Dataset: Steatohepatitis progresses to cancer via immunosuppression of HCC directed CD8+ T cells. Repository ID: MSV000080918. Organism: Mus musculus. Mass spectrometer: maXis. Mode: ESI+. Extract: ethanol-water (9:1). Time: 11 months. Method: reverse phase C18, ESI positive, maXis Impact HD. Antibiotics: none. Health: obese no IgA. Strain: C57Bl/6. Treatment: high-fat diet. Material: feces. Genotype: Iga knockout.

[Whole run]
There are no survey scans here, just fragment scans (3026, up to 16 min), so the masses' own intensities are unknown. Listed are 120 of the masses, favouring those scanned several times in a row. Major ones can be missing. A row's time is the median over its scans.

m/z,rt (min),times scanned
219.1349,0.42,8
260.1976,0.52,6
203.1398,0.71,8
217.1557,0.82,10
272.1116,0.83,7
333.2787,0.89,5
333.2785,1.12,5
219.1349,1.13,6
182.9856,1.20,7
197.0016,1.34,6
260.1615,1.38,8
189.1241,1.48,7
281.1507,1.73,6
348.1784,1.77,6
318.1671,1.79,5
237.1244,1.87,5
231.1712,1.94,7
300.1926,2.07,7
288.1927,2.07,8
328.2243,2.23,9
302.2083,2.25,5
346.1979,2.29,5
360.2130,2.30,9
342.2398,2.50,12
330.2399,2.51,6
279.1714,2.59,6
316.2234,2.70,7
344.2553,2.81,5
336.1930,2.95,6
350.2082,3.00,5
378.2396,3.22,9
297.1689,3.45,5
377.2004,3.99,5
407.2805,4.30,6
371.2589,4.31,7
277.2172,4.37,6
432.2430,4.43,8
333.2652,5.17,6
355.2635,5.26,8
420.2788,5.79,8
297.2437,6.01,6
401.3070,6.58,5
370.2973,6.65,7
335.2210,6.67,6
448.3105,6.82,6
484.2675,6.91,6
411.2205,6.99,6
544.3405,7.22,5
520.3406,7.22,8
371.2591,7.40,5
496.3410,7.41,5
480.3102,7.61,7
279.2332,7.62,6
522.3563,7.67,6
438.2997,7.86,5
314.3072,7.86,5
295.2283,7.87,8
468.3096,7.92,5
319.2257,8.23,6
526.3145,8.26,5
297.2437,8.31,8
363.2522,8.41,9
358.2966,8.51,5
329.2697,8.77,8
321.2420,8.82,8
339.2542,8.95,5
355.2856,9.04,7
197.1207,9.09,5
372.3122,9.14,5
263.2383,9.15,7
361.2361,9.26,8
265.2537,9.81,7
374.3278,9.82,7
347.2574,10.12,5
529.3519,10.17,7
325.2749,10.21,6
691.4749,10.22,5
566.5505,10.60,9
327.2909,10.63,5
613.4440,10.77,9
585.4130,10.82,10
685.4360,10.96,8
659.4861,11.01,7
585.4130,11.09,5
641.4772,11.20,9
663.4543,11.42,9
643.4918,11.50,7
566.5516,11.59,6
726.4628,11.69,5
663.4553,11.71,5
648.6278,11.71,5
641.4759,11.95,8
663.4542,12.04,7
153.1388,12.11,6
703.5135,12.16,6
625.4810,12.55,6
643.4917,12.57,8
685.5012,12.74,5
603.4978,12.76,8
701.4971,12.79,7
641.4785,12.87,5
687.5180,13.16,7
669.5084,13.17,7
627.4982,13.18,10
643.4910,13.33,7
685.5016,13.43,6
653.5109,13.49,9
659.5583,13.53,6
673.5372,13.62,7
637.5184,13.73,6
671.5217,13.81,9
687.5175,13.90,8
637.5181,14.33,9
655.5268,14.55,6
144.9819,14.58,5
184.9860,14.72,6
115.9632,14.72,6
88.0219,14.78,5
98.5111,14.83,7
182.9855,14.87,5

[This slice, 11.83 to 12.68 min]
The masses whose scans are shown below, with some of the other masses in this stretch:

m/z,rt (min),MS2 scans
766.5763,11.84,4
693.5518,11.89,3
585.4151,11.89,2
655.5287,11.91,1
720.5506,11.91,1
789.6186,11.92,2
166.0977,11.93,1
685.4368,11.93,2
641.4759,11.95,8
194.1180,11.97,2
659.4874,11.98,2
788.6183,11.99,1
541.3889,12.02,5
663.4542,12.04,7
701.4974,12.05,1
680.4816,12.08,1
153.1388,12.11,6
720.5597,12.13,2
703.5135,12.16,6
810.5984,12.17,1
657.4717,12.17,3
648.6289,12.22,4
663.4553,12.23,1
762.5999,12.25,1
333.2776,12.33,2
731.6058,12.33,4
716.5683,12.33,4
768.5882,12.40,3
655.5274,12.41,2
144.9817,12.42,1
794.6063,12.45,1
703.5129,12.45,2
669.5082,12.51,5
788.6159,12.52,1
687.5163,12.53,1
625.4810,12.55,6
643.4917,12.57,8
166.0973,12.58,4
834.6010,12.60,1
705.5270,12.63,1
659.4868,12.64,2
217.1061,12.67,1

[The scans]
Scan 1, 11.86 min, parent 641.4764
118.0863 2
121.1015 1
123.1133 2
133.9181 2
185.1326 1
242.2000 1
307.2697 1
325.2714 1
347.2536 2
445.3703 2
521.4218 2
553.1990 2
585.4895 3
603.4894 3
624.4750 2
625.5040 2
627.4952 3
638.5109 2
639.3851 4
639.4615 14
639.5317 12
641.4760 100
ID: Tentative composition C40H65O6+. A better scan would help confirm this.

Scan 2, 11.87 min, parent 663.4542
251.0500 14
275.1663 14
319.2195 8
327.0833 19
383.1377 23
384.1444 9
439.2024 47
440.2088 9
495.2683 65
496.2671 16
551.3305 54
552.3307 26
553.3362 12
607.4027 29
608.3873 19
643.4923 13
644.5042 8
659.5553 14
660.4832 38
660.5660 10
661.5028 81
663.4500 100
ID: The ion is C42H64O4P+.

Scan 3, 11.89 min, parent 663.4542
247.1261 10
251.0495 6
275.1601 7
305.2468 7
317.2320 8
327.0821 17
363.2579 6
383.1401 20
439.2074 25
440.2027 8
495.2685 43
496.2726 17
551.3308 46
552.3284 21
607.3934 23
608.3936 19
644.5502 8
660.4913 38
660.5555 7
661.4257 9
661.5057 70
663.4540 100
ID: The ion is C42H64O4P+.

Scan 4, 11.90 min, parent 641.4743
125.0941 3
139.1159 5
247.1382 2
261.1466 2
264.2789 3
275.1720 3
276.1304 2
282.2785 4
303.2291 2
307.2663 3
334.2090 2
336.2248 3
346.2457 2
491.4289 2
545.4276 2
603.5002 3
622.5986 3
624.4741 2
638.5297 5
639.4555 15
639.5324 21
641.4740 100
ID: Tentative composition C40H65O6+. A better scan would help confirm this.

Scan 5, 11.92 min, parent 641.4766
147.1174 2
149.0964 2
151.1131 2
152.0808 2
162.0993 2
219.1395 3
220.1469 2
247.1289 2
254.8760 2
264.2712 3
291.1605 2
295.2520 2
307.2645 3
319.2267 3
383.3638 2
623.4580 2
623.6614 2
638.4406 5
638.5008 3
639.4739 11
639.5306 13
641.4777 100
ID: Tentative composition C40H65O6+. A better scan would help confirm this.

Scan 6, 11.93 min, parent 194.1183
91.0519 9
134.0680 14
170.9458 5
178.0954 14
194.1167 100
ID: Tentative composition C11H16NO2+.

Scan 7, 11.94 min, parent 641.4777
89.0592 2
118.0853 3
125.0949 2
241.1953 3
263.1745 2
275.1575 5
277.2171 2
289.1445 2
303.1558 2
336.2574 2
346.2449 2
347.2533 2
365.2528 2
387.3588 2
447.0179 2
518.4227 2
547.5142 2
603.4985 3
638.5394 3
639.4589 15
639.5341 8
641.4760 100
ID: Tentative composition C40H65O6+. A better scan would help confirm this.

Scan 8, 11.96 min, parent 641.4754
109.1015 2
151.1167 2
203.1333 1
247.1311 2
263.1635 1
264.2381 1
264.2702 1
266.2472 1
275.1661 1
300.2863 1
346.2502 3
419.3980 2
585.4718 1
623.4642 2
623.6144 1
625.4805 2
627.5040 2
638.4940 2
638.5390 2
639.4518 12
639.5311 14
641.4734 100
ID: Tentative composition C40H65O6+. A better scan would help confirm this.

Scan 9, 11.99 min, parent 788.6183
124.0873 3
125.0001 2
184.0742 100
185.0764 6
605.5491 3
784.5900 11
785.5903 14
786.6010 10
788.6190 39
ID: Lipid: PC 36:1 (C44H86NO8P, [M+H]+). Sum composition; the individual chains are not resolved.
Fragment ions: 184.0742 = C5H15NO4P+; 788.6190 = precursor

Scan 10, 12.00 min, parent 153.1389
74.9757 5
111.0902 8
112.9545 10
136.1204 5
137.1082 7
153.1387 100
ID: The ion is C9H17N2+.

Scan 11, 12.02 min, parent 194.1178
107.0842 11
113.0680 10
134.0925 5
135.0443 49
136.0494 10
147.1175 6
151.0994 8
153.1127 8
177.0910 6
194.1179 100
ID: Ion C11H16NO2+, likely [M+H]+ of C11H15NO2; structure open.
Chance of each structure for C11H15NO2 [M+H]+: 1,3-Benzodioxolylbutanamine, CCC(N)Cc1ccc2c(c1)OCO2 0.12; other 0.88
Fragment ions: 135.0443 = C8H7O2+ (C3H9N lost); 151.0994 = C9H13NO+•; 177.0910 = C11H13O2+ (NH3 lost); 194.1179 = precursor

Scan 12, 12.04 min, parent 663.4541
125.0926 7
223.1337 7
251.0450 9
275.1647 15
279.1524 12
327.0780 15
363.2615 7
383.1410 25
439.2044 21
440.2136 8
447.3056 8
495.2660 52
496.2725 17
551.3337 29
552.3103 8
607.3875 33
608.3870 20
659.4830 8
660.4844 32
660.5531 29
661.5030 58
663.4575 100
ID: The ion is C42H64O4P+.

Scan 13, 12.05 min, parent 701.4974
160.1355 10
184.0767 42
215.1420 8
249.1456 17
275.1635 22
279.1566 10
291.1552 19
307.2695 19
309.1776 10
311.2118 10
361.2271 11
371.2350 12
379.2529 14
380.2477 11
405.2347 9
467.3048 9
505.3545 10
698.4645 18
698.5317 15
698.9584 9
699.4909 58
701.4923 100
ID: Formula: undetermined. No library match.

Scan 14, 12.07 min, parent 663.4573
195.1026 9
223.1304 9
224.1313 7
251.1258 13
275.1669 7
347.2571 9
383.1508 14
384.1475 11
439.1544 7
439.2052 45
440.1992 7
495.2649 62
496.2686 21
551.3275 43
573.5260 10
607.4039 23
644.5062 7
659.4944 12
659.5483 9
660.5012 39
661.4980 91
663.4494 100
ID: Ion C42H64O4P+, likely [M+H]+ of C42H63O4P; structure open.

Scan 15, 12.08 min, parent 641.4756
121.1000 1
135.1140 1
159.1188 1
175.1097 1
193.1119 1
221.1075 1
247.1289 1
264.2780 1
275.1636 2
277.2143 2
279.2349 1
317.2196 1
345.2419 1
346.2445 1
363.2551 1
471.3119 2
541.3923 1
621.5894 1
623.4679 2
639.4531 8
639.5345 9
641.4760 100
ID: Tentative composition C40H65O6+. A better scan would help confirm this.

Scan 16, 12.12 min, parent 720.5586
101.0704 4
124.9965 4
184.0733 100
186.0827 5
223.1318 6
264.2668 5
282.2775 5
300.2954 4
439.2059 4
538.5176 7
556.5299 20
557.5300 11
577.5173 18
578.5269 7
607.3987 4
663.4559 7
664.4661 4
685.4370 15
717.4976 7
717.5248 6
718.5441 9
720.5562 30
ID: Fragments are those of a phosphatidylcholine. Mass fits PC 31:0, C39H78NO8P, as [M+H]+.
Fragment ions: 184.0733 = C5H15NO4P+; 223.1318 = C13H19O3+; 264.2668 = C18H34N+; 282.2775 = C18H36NO+; 538.5176 = C34H68NO3+ (C5H11O5P lost); 556.5299 = C34H70NO4+ (C5H9O4P lost); 557.5300 = C38H69O2+; 577.5173 = C37H69O4+; 578.5269 = C33H73NO4P+ (C6H6O4 lost); 720.5562 = precursor

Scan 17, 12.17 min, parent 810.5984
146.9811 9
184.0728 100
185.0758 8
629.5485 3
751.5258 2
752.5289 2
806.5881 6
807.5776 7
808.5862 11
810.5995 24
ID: Ion C46H85NO8P+, likely [M+H]+ of C46H84NO8P; structure open. Likely class: Glycerophospholipids.
Fragment ions: 184.0728 = C5H15NO4P+; 810.5995 = precursor

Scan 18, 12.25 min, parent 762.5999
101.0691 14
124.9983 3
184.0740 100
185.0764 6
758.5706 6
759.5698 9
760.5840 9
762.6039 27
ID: Lipid: PC 34:0 (C42H84NO8P, [M+H]+).
Fragment ions: 184.0740 = C5H15NO4P+; 762.6039 = precursor

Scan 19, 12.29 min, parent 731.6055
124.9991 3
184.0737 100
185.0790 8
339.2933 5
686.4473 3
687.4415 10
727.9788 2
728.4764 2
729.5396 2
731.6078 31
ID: Level 3: SM 36:1;O2 | C41H83N2O6P | [M+H]+.
Fragment ions: 184.0737 = C5H15NO4P+; 731.6078 = precursor

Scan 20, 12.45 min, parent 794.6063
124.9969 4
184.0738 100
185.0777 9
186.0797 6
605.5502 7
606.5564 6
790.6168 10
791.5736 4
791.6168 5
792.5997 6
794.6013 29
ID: ether phosphatidylcholine; PC O-38:5; C46H84NO7P; [M+H]+.
Fragment ions: 184.0738 = C5H15NO4P+; 605.5502 = C39H73O4+ (C7H12NO3P lost); 606.5564 = C35H77NO4P+ (C11H8O3 lost); 794.6013 = precursor

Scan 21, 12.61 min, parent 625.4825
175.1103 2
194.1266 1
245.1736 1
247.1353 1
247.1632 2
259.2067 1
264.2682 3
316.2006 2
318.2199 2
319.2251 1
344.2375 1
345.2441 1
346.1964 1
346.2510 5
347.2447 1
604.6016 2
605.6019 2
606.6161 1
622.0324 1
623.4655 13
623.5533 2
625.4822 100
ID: The ion is C38H66NaO5+. Another ion of the same compound would help confirm this.

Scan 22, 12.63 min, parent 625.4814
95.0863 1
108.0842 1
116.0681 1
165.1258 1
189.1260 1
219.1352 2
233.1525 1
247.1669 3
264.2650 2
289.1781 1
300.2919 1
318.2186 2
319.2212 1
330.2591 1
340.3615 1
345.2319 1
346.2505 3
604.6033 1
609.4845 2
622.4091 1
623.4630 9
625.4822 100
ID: Tentative composition C38H66NaO5+. Another ion of the same compound would help confirm this.

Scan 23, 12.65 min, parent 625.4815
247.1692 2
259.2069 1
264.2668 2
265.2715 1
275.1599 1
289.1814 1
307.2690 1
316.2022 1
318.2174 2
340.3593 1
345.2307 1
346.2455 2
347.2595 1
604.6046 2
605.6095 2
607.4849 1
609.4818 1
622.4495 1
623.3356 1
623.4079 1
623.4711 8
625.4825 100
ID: The ion is C38H66NaO5+. Another ion of the same compound would help confirm this.

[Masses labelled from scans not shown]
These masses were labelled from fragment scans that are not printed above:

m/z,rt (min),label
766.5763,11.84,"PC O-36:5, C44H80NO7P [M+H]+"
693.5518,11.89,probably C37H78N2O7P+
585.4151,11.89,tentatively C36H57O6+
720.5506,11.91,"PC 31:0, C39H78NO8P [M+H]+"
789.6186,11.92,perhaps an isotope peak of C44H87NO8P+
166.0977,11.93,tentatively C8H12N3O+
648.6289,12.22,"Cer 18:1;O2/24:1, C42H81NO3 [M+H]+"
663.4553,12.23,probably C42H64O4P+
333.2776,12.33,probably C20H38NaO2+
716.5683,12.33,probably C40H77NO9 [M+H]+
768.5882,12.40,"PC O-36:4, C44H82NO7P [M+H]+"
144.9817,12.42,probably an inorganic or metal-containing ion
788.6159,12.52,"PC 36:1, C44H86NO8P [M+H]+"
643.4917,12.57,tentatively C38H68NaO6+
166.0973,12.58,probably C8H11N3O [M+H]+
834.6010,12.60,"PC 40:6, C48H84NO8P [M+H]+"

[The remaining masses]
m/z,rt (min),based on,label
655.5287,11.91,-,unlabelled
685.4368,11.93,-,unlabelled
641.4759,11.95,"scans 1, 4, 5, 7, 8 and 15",tentatively C40H65O6+
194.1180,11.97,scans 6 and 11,probably C11H15NO2 [M+H]+
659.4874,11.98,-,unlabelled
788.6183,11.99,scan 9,"PC 36:1, C44H86NO8P [M+H]+"
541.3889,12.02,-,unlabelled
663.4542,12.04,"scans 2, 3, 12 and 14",probably C42H63O4P [M+H]+
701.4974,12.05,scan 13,unlabelled
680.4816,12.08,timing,probably [M+NH4]+ of the molecule that gives 663.4542 (C42H63O4P)
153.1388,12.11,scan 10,probably C9H17N2+
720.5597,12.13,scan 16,"PC 31:0, C39H78NO8P [M+H]+"
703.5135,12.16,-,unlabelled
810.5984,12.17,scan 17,probably C46H84NO8P [M+H]+
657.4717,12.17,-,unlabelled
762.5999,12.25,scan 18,"PC 34:0, C42H84NO8P [M+H]+"
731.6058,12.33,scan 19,"SM 36:1;O2, C41H83N2O6P [M+H]+"
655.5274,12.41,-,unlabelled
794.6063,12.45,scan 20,"PC O-38:5, C46H84NO7P [M+H]+"
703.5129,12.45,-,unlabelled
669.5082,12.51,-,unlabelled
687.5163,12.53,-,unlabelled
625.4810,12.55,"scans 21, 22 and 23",probably C38H66NaO5+
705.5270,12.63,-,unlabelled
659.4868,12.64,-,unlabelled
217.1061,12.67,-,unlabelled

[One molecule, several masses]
- At 12.04 min, 2 masses probably come from one molecule, C42H63O4P: 663.4542 [M+H]+ and 680.4816 [M+NH4]+.